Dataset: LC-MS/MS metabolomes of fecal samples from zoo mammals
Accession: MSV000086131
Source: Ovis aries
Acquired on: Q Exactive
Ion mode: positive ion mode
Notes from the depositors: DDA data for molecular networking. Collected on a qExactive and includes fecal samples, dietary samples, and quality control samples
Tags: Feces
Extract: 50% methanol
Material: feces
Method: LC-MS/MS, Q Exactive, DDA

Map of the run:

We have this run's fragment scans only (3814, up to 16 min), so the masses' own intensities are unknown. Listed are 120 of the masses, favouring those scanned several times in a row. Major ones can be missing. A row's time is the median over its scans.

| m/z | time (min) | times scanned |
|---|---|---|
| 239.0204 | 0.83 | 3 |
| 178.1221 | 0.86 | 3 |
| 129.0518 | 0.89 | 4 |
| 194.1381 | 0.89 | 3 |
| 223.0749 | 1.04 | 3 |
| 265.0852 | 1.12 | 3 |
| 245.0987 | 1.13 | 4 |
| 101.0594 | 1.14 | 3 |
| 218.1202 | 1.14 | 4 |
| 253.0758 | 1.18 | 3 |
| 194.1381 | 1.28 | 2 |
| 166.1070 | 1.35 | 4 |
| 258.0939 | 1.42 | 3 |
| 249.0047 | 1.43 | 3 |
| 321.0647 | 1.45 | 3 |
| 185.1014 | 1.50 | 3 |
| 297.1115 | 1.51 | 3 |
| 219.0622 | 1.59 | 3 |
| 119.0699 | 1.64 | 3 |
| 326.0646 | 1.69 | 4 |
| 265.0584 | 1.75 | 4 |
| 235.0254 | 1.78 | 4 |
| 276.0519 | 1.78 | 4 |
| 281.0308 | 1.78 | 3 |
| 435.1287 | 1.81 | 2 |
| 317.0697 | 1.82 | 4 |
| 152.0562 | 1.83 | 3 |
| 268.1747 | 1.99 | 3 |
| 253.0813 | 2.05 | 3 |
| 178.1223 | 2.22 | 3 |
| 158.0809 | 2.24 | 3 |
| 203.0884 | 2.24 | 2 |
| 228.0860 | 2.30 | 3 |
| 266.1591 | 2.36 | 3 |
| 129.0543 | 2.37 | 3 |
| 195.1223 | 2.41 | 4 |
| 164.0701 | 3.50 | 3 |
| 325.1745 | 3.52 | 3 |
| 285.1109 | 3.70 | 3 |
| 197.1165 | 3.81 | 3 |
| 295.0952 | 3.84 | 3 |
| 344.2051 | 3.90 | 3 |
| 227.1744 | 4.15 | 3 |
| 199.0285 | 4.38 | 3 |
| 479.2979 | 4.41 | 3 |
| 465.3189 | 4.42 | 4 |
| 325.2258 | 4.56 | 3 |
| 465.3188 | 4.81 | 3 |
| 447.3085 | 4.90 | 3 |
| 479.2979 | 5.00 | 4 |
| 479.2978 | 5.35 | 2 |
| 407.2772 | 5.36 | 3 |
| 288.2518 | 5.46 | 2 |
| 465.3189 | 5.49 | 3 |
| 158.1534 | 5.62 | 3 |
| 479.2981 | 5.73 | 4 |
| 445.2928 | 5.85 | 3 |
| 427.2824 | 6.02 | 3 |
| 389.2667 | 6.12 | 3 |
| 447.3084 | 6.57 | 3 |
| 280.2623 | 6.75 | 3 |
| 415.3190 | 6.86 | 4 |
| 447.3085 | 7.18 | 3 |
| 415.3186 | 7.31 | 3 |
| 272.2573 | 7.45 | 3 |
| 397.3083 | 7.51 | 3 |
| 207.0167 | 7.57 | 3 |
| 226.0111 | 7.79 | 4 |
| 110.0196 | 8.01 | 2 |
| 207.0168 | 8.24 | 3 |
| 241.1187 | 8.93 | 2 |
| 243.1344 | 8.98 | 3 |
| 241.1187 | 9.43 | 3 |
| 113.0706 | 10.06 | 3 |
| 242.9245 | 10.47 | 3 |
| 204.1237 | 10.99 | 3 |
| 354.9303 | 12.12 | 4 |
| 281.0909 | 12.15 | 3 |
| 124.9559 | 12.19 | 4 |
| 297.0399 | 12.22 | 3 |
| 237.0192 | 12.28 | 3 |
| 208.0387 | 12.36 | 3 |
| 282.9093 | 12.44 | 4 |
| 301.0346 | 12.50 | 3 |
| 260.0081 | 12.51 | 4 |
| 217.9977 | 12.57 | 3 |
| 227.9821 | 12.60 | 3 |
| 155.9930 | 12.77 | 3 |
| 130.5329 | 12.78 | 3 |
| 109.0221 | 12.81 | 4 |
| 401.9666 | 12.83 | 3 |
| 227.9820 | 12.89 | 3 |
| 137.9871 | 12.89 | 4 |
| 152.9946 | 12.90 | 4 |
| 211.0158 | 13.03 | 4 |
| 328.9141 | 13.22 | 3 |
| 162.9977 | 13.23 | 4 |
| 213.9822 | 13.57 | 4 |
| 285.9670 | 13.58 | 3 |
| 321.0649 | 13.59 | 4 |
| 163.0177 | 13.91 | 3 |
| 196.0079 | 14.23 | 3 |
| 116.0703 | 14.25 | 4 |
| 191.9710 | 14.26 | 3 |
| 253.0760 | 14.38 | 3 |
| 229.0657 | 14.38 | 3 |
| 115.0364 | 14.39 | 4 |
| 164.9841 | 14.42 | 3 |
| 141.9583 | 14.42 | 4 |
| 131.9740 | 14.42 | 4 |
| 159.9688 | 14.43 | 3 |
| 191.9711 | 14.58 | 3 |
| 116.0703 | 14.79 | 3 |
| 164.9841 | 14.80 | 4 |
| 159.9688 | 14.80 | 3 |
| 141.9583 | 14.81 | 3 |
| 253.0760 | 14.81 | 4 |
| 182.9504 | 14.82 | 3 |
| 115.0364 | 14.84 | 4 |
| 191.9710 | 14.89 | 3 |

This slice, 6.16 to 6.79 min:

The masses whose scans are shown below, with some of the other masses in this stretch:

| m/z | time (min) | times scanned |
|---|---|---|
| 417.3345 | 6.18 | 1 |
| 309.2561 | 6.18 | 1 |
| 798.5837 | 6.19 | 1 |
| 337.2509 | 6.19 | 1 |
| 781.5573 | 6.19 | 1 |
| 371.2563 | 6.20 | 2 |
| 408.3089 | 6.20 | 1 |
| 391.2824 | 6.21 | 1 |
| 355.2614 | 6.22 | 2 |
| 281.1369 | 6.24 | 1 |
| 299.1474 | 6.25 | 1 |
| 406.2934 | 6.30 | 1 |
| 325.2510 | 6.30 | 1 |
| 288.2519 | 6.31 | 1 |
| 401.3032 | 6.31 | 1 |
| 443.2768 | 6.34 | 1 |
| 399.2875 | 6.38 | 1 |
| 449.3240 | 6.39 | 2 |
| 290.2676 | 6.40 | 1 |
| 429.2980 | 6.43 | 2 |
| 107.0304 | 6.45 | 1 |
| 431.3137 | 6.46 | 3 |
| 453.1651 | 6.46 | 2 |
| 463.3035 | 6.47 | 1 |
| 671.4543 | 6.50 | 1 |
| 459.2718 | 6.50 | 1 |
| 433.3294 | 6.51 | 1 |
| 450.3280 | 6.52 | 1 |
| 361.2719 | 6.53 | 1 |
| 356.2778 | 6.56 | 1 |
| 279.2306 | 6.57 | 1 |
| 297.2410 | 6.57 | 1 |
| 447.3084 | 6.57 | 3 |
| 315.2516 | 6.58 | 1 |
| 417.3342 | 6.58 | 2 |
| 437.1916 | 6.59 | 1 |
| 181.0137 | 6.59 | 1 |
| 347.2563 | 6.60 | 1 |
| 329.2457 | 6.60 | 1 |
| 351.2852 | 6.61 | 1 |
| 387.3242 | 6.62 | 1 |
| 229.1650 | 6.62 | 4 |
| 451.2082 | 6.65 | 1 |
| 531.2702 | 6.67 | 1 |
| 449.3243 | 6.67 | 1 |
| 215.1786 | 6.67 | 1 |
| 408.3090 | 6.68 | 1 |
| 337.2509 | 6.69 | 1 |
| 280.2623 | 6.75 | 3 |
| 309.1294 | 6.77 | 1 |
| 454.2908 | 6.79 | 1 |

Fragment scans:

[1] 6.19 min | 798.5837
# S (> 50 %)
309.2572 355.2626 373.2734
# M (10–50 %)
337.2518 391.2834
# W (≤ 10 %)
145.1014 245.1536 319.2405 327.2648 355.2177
Likely 12-Ketolithocholic acid, CC(CCC(=O)O)C1CCC2C3CCC4CC(O)CCC4(C)C3CC(=O)C12C or a close isomer (C24H38O4, [2M+NH4]+). (p = 0.76). Class: Steroids and steroid derivatives. Another ion of the same compound would help confirm this.
Fragment ions:
- m/z 309.2572 C23H33+
- m/z 337.2518 C24H33O+
- m/z 355.2626 C24H35O2+
- m/z 373.2734 C24H37O3+
- m/z 391.2834 C24H39O4+

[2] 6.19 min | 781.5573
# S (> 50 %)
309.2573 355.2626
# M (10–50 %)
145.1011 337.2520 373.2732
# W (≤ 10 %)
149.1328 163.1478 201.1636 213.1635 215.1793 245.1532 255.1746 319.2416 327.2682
Appears at about the same time as scan 1, and the two masses fit one molecule, C24H38O4, as [2M+NH4]+ there and [2M+H]+ here. So this ion is probably C48H77O8+.
Fragment ions:
- m/z 145.1011 C11H13+
- m/z 149.1328 C11H17+
- m/z 245.1532 C16H21O2+
- m/z 309.2573 C23H33+
- m/z 319.2416 C24H31+
- m/z 327.2682 C23H35O+
- m/z 337.2520 C24H33O+
- m/z 355.2626 C24H35O2+
- m/z 373.2732 C24H37O3+

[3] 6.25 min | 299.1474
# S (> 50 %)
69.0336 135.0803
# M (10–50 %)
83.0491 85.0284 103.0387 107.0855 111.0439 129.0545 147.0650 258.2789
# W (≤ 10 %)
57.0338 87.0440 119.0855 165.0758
Ion C15H23O6+, likely [M+H]+ of C15H22O6; structure open. (p = 0.98).
Fragment ions:
- m/z 57.0338 C3H5O+
- m/z 69.0336 C4H5O+
- m/z 83.0491 C5H7O+
- m/z 85.0284 C4H5O2+
- m/z 87.0440 C4H7O2+
- m/z 103.0387 C4H7O3+
- m/z 107.0855 C8H11+
- m/z 111.0439 C6H7O2+
- m/z 119.0855 C9H11+
- m/z 129.0545 C6H9O3+
- m/z 135.0803 C9H11O+
- m/z 147.0650 C6H11O4+
- m/z 165.0758 C6H13O5+
Structure candidates for C15H22O6 [M+H]+, most likely first:
- Cc1ccc(C2OCC(O)C(C(O)C(O)CO)O2)cc1C, p=0.14
- Cc1ccc(C2OC(CO)C(O)C(C(O)CO)O2)cc1C, p=0.11
- Cc1ccc(C2OCC(O)C(C(O)C(O)CO)O2)c(C)c1, p=0.05
- something else, p=0.70

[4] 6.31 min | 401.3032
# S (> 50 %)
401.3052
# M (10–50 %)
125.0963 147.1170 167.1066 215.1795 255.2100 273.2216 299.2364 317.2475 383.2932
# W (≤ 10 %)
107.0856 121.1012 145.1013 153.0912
Ion formula C26H41O3+; adduct and structure open. (p = 1.00).
Fragment ions:
- m/z 107.0856 C8H11+
- m/z 121.1012 C9H13+
- m/z 125.0963 C8H13O+
- m/z 145.1013 C11H13+
- m/z 147.1170 C11H15+
- m/z 153.0912 C9H13O2+
- m/z 167.1066 C10H15O2+
- m/z 215.1795 C16H23+
- m/z 255.2100 C19H27+
- m/z 273.2216 C19H29O+
- m/z 299.2364 C21H31O+
- m/z 317.2475 C21H33O2+
- m/z 383.2932 C26H39O2+
- m/z 401.3052 C26H41O3+ precursor

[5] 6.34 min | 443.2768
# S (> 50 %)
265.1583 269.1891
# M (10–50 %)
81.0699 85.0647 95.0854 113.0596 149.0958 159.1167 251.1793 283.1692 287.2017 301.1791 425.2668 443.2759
Ion formula C27H39O5+; adduct and structure open. (p = 0.99).
Fragment ions:
- m/z 81.0699 C6H9+
- m/z 85.0647 C5H9O+
- m/z 95.0854 C7H11+
- m/z 113.0596 C6H9O2+
- m/z 149.0958 C10H13O+
- m/z 159.1167 C12H15+
- m/z 251.1793 C19H23+
- m/z 265.1583 C19H21O+
- m/z 269.1891 C19H25O+
- m/z 283.1692 C19H23O2+
- m/z 301.1791 C19H25O3+
- m/z 425.2668 C27H37O4+
- m/z 443.2759 C27H39O5+ precursor

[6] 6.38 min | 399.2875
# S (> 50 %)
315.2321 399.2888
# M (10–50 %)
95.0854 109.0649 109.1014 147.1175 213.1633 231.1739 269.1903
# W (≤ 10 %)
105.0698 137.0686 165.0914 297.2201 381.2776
Ion formula C26H39O3+; adduct and structure open. (p = 0.99).
Fragment ions:
- m/z 95.0854 C7H11+
- m/z 105.0698 C8H9+
- m/z 109.0649 C7H9O+
- m/z 109.1014 C8H13+
- m/z 147.1175 C11H15+
- m/z 165.0914 C10H13O2+
- m/z 213.1633 C16H21+
- m/z 231.1739 C16H23O+
- m/z 269.1903 C19H25O+
- m/z 297.2201 C21H29O+
- m/z 315.2321 C21H31O2+
- m/z 381.2776 C26H37O2+
- m/z 399.2888 C26H39O3+ precursor

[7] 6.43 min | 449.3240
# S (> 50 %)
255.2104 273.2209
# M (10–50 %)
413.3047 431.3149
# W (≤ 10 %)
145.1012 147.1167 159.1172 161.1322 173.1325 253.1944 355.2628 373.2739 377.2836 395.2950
Ion formula C27H45O5+; adduct and structure open. (p = 0.99).
Fragment ions:
- m/z 147.1167 C11H15+
- m/z 161.1322 C12H17+
- m/z 255.2104 C19H27+
- m/z 273.2209 C19H29O+
- m/z 355.2628 C24H35O2+
- m/z 395.2950 C27H39O2+
- m/z 413.3047 C27H41O3+
- m/z 431.3149 C27H43O4+

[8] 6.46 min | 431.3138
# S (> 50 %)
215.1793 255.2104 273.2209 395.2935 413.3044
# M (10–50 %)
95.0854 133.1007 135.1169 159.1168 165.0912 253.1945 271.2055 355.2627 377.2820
Ion formula C27H43O4+; adduct and structure open. (p = 1.00).
Fragment ions:
- m/z 95.0854 C7H11+
- m/z 133.1007 C10H13+
- m/z 135.1169 C10H15+
- m/z 159.1168 C12H15+
- m/z 165.0912 C10H13O2+
- m/z 215.1793 C16H23+
- m/z 253.1945 C19H25+
- m/z 255.2104 C19H27+
- m/z 271.2055 C19H27O+
- m/z 273.2209 C19H29O+
- m/z 355.2627 C24H35O2+
- m/z 395.2935 C27H39O2+
- m/z 413.3044 C27H41O3+

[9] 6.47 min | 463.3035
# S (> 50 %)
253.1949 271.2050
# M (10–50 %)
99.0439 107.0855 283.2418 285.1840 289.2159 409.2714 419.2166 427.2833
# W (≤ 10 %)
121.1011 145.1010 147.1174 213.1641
Ion formula C27H43O6+; adduct and structure open. (p = 1.00). Class: Steroids and steroid derivatives.
Fragment ions:
- m/z 99.0439 C5H7O2+
- m/z 107.0855 C8H11+
- m/z 121.1011 C9H13+
- m/z 145.1010 C11H13+
- m/z 147.1174 C11H15+
- m/z 213.1641 C16H21+
- m/z 253.1949 C19H25+
- m/z 271.2050 C19H27O+
- m/z 283.2418 C21H31+
- m/z 285.1840 C19H25O2+
- m/z 289.2159 C19H29O2+
- m/z 427.2833 C27H39O4+

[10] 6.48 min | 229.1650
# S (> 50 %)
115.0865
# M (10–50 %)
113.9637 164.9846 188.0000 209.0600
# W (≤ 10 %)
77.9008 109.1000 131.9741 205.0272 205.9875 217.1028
Ion formula C10H21N4O2+; adduct and structure open. (p = 0.99).
Fragment ions:
- m/z 115.0865 C5H11N2O+

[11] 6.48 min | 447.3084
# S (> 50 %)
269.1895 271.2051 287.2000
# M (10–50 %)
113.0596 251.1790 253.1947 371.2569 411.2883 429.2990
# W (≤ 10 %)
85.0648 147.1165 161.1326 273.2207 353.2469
Ion formula C27H43O5+; adduct and structure open. (p = 1.00). Class: Steroids and steroid derivatives.
Fragment ions:
- m/z 85.0648 C5H9O+
- m/z 113.0596 C6H9O2+
- m/z 147.1165 C11H15+
- m/z 161.1326 C12H17+
- m/z 253.1947 C19H25+
- m/z 269.1895 C19H25O+
- m/z 271.2051 C19H27O+
- m/z 273.2207 C19H29O+
- m/z 287.2000 C19H27O2+
- m/z 353.2469 C24H33O2+
- m/z 371.2569 C24H35O3+
- m/z 411.2883 C27H39O3+
- m/z 429.2990 C27H41O4+

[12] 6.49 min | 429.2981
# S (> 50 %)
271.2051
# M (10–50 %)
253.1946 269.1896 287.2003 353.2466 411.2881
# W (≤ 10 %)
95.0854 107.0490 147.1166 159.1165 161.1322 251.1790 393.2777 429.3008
Ion formula C27H41O4+; adduct and structure open. (p = 1.00). Class: Steroids and steroid derivatives.
Fragment ions:
- m/z 95.0854 C7H11+
- m/z 107.0490 C7H7O+
- m/z 147.1166 C11H15+
- m/z 159.1165 C12H15+
- m/z 161.1322 C12H17+
- m/z 251.1790 C19H23+
- m/z 253.1946 C19H25+
- m/z 269.1896 C19H25O+
- m/z 271.2051 C19H27O+
- m/z 287.2003 C19H27O2+
- m/z 353.2466 C24H33O2+
- m/z 393.2777 C27H37O2+
- m/z 411.2881 C27H39O3+
- m/z 429.3008 C27H41O4+ precursor

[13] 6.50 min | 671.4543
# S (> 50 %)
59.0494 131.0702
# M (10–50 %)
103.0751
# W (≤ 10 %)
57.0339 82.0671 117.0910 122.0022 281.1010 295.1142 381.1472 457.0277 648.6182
Tentative formulas, best first: C33H67O13+ 0.79. Top candidate: [M+H]+ of C33H66O13. Assuming C33H67O13+: assigned ions: 131.0702 C6H11O3+, 103.0751 C5H11O2+, 59.0494 C3H7O+.

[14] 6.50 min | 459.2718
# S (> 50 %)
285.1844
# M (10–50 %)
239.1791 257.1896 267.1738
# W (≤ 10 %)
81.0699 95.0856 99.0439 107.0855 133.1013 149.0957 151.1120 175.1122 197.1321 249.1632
Ion formula C27H39O6+; adduct and structure open. (p = 0.97).
Fragment ions:
- m/z 99.0439 C5H7O2+
- m/z 107.0855 C8H11+
- m/z 239.1791 C18H23+
- m/z 249.1632 C19H21+
- m/z 257.1896 C18H25O+
- m/z 267.1738 C19H23O+
- m/z 285.1844 C19H25O2+

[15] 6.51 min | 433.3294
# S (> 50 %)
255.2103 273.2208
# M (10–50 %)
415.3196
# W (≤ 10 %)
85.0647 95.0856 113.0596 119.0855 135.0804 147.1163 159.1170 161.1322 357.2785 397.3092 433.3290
Ion formula C27H45O4+; adduct and structure open. (p = 1.00).
Fragment ions:
- m/z 85.0647 C5H9O+
- m/z 113.0596 C6H9O2+
- m/z 119.0855 C9H11+
- m/z 147.1163 C11H15+
- m/z 161.1322 C12H17+
- m/z 255.2103 C19H27+
- m/z 273.2208 C19H29O+
- m/z 357.2785 C24H37O2+
- m/z 415.3196 C27H43O3+
- m/z 433.3290 C27H45O4+ precursor

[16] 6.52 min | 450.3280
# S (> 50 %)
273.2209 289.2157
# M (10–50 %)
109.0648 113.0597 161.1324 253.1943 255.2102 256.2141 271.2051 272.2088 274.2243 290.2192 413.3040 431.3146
Best ion formula, uncertain: C27H45O5+. (p = 0.86) Class: Steroids and steroid derivatives. The selected precursor is its M+1 isotope peak.

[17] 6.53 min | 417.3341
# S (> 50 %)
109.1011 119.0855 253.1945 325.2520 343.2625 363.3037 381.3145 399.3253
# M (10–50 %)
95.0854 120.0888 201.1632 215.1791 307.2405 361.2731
Ion formula C27H45O3+; adduct and structure open. (p = 1.00). Class: Steroids and steroid derivatives.
Fragment ions:
- m/z 95.0854 C7H11+
- m/z 109.1011 C8H13+
- m/z 119.0855 C9H11+
- m/z 201.1632 C15H21+
- m/z 215.1791 C16H23+
- m/z 343.2625 C23H35O2+
- m/z 361.2731 C23H37O3+
- m/z 363.3037 C27H39+
- m/z 381.3145 C27H41O+
- m/z 399.3253 C27H43O2+

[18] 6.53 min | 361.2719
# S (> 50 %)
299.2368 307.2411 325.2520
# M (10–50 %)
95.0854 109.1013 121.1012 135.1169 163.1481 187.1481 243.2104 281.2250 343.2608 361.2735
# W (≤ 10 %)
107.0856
Ion formula C23H37O3+; adduct and structure open. (p = 0.99).
Fragment ions:
- m/z 95.0854 C7H11+
- m/z 107.0856 C8H11+
- m/z 109.1013 C8H13+
- m/z 121.1012 C9H13+
- m/z 135.1169 C10H15+
- m/z 163.1481 C12H19+
- m/z 187.1481 C14H19+
- m/z 243.2104 C18H27+
- m/z 299.2368 C21H31O+
- m/z 307.2411 C23H31+
- m/z 325.2520 C23H33O+
- m/z 361.2735 C23H37O3+ precursor

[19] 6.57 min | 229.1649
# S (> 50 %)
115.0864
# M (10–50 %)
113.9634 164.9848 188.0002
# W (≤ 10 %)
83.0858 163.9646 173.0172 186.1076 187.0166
Ion formula C10H21N4O2+; adduct and structure open. (p = 0.99).
Fragment ions:
- m/z 83.0858 C6H11+
- m/z 115.0864 C5H11N2O+

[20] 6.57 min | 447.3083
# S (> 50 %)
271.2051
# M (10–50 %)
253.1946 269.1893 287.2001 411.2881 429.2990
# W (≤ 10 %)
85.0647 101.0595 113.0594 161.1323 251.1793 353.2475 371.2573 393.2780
Ion formula C27H43O5+; adduct and structure open. (p = 1.00).
Fragment ions:
- m/z 85.0647 C5H9O+
- m/z 161.1323 C12H17+
- m/z 253.1946 C19H25+
- m/z 269.1893 C19H25O+
- m/z 271.2051 C19H27O+
- m/z 287.2001 C19H27O2+
- m/z 353.2475 C24H33O2+
- m/z 371.2573 C24H35O3+
- m/z 393.2780 C27H37O2+
- m/z 411.2881 C27H39O3+
- m/z 429.2990 C27H41O4+

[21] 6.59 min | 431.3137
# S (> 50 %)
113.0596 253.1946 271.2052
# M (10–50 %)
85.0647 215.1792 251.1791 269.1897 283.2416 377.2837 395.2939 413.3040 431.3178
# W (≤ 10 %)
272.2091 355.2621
Best ion formula, uncertain: C27H43O4+. (p = 0.81). Class: Steroids and steroid derivatives.
Fragment ions:
- m/z 85.0647 C5H9O+
- m/z 113.0596 C6H9O2+
- m/z 215.1792 C16H23+
- m/z 253.1946 C19H25+
- m/z 269.1897 C19H25O+
- m/z 271.2052 C19H27O+
- m/z 283.2416 C21H31+
- m/z 355.2621 C24H35O2+
- m/z 377.2837 C27H37O+
- m/z 395.2939 C27H39O2+
- m/z 413.3040 C27H41O3+
- m/z 431.3178 C27H43O4+ precursor

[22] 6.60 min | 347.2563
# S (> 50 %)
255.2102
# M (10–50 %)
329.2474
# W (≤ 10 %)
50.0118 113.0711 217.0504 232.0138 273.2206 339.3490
Ion formula C22H35O3+; adduct and structure open. (p = 1.00).
Fragment ions:
- m/z 255.2102 C19H27+
- m/z 273.2206 C19H29O+
- m/z 329.2474 C22H33O2+
Structure candidates for C22H34O3 [M+H]+, most likely first:
- Androstanolone propionate, CCC(=O)OC1CCC2C3CCC4CC(=O)CCC4(C)C3CCC12C, p=0.17
- CCOC(=O)C1(C)CCCC2(C)C3CCC4(C)CC3(CCC12)CC4=O, p=0.04
- something else, p=0.79

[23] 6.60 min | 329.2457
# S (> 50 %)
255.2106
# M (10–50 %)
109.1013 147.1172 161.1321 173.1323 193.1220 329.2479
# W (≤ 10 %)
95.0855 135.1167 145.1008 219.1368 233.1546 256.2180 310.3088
Ion formula C22H33O2+; adduct and structure open. (p = 1.00). Class: Steroids and steroid derivatives.
Fragment ions:
- m/z 95.0855 C7H11+
- m/z 109.1013 C8H13+
- m/z 135.1167 C10H15+
- m/z 145.1008 C11H13+
- m/z 147.1172 C11H15+
- m/z 161.1321 C12H17+
- m/z 173.1323 C13H17+
- m/z 193.1220 C12H17O2+
- m/z 255.2106 C19H27+
- m/z 329.2479 C22H33O2+ precursor

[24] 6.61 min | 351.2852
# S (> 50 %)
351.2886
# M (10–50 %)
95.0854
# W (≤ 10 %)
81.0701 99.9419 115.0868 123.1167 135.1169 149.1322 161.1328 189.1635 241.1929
Best ion formula, uncertain: C20H40NaO3+. Another ion of the same compound would help confirm this. (p = 0.87).
Fragment ions:
- m/z 81.0701 C6H9+
- m/z 95.0854 C7H11+
- m/z 123.1167 C9H15+
- m/z 135.1169 C10H15+
- m/z 149.1322 C11H17+
- m/z 161.1328 C12H17+
- m/z 189.1635 C14H21+
- m/z 351.2886 C20H40NaO3+ precursor

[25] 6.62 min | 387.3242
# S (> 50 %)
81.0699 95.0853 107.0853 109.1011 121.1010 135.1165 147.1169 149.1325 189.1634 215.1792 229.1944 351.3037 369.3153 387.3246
Ion formula C26H43O2+; adduct and structure open. (p = 1.00). Class: Steroids and steroid derivatives.
Fragment ions:
- m/z 81.0699 C6H9+
- m/z 95.0853 C7H11+
- m/z 107.0853 C8H11+
- m/z 109.1011 C8H13+
- m/z 121.1010 C9H13+
- m/z 135.1165 C10H15+
- m/z 147.1169 C11H15+
- m/z 149.1325 C11H17+
- m/z 189.1634 C14H21+
- m/z 215.1792 C16H23+
- m/z 229.1944 C17H25+
- m/z 351.3037 C26H39+
- m/z 369.3153 C26H41O+
- m/z 387.3246 C26H43O2+ precursor
Structure candidates for C26H42O2 [M+H]+, most likely first:
- CC(=O)CCCC(C)C1CCC2C3CC=C4CC(O)CCC4(C)C3CCC12C, p=0.08
- CCC(=O)CCC(C)C1CCC2C3CC=C4CC(O)CCC4(C)C3CCC12C, p=0.06
- something else, p=0.86

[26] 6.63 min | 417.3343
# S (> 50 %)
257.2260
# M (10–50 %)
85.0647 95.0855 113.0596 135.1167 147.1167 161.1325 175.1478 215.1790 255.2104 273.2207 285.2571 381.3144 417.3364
Ion formula C27H45O3+; adduct and structure open. (p = 1.00).
Fragment ions:
- m/z 85.0647 C5H9O+
- m/z 95.0855 C7H11+
- m/z 113.0596 C6H9O2+
- m/z 135.1167 C10H15+
- m/z 147.1167 C11H15+
- m/z 161.1325 C12H17+
- m/z 175.1478 C13H19+
- m/z 215.1790 C16H23+
- m/z 255.2104 C19H27+
- m/z 257.2260 C19H29+
- m/z 273.2207 C19H29O+
- m/z 285.2571 C21H33+
- m/z 381.3144 C27H41O+
- m/z 417.3364 C27H45O3+ precursor

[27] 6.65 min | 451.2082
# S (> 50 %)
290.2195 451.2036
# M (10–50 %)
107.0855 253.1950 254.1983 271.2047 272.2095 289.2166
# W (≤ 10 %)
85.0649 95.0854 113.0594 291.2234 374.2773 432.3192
Small ions: 113.0594 C6H9O2+, 107.0855 C8H11+, 95.0854 C7H11+, 85.0649 C5H9O+.

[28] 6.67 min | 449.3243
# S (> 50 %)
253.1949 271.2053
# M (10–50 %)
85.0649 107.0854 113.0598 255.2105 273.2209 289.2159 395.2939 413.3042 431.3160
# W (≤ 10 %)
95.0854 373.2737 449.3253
Ion formula C27H45O5+; adduct and structure open. (p = 1.00). Class: Steroids and steroid derivatives.
Fragment ions:
- m/z 85.0649 C5H9O+
- m/z 95.0854 C7H11+
- m/z 107.0854 C8H11+
- m/z 113.0598 C6H9O2+
- m/z 255.2105 C19H27+
- m/z 271.2053 C19H27O+
- m/z 273.2209 C19H29O+
- m/z 289.2159 C19H29O2+
- m/z 373.2737 C24H37O3+
- m/z 395.2939 C27H39O2+
- m/z 413.3042 C27H41O3+
- m/z 431.3160 C27H43O4+
- m/z 449.3253 C27H45O5+ precursor

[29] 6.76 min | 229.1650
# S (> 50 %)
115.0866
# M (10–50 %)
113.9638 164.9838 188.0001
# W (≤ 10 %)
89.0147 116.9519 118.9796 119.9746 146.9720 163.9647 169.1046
Ion formula C10H21N4O2+; adduct and structure open. (p = 0.99).
Fragment ions:
- m/z 115.0866 C5H11N2O+

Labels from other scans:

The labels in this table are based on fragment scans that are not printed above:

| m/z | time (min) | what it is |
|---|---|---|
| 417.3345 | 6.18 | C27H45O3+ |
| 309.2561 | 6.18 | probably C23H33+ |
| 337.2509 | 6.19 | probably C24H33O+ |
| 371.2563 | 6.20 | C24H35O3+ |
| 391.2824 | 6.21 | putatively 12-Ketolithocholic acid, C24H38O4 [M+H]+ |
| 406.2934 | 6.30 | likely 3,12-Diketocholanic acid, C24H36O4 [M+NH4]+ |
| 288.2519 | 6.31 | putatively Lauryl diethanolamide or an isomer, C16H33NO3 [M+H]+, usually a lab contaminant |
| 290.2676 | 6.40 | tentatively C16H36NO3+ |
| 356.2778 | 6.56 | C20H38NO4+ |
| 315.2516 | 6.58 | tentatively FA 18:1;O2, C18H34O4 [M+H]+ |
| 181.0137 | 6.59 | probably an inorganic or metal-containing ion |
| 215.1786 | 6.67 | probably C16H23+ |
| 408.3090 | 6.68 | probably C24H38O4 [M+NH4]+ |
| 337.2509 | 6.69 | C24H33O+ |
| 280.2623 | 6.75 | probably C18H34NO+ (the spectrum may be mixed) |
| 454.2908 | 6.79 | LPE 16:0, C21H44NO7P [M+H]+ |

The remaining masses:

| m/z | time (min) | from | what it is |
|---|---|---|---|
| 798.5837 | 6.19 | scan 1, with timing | probably [2M+NH4]+ of the molecule that gives 391.2824 (putatively 12-Ketolithocholic acid) |
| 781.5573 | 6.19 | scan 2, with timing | probably [2M+H]+ of the molecule that gives 391.2824 (putatively 12-Ketolithocholic acid) |
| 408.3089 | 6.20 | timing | probably [M+NH4]+ of the molecule that gives 391.2824 (putatively 12-Ketolithocholic acid) |
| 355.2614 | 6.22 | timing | probably [M+H-2H2O]+ of the molecule that gives 391.2824 (putatively 12-Ketolithocholic acid) |
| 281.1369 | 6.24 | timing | probably [M+H-H2O]+ of the molecule that gives 299.1474 (C15H22O6) |
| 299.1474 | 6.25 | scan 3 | probably C15H22O6 [M+H]+ |
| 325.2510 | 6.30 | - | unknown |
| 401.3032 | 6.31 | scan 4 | C26H41O3+ |
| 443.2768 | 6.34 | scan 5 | C27H39O5+ |
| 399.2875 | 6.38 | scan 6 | C26H39O3+ |
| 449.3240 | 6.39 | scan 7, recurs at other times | C27H45O5+ (perhaps background, or a peak's tail) |
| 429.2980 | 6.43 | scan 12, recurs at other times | C27H41O4+ (perhaps background, or a peak's tail) |
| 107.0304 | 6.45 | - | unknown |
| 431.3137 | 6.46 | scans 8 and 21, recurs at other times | C27H43O4+ (perhaps background, or a peak's tail) |
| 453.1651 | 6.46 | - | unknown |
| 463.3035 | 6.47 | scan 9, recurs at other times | C27H43O6+ (perhaps background, or a peak's tail) |
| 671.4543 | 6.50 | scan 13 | unknown |
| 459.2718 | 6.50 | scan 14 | C27H39O6+ |
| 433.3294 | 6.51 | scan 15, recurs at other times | C27H45O4+ (perhaps background, or a peak's tail) |
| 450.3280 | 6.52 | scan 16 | perhaps an isotope peak of C27H45O5+ |
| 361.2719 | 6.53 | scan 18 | C23H37O3+ |
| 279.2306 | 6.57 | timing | probably [M+H-2H2O]+ of the molecule that gives 315.2516 (tentatively FA 18:1;O2) |
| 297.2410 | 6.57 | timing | probably [M+H-H2O]+ of the molecule that gives 315.2516 (tentatively FA 18:1;O2) |
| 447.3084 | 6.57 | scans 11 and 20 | C27H43O5+ |
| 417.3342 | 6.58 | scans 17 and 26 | C27H45O3+ |
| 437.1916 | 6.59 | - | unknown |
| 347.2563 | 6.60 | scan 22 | C22H35O3+ |
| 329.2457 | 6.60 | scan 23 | C22H33O2+ |
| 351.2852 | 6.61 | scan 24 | tentatively C20H40NaO3+ |
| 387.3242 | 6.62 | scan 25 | C26H43O2+ |
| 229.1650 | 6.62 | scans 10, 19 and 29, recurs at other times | C10H21N4O2+ (perhaps background, or a peak's tail) |
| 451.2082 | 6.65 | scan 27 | unknown |
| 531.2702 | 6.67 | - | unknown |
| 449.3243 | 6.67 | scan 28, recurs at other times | C27H45O5+ (perhaps background, or a peak's tail) |
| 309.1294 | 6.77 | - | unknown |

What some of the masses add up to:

- At 6.21 min, 5 masses probably come from one molecule, putatively 12-Ketolithocholic acid (C24H38O4): 391.2824 [M+H]+, 408.3089 [M+NH4]+, 355.2614 [M+H-2H2O]+, 781.5573 [2M+H]+ and 798.5837 [2M+NH4]+.
- At 6.25 min, 2 masses probably come from one molecule, C15H22O6: 299.1474 [M+H]+ and 281.1369 [M+H-H2O]+.
- At 6.58 min, 3 masses probably come from one molecule, tentatively FA 18:1;O2 (C18H34O4): 315.2516 [M+H]+, 297.2410 [M+H-H2O]+ and 279.2306 [M+H-2H2O]+.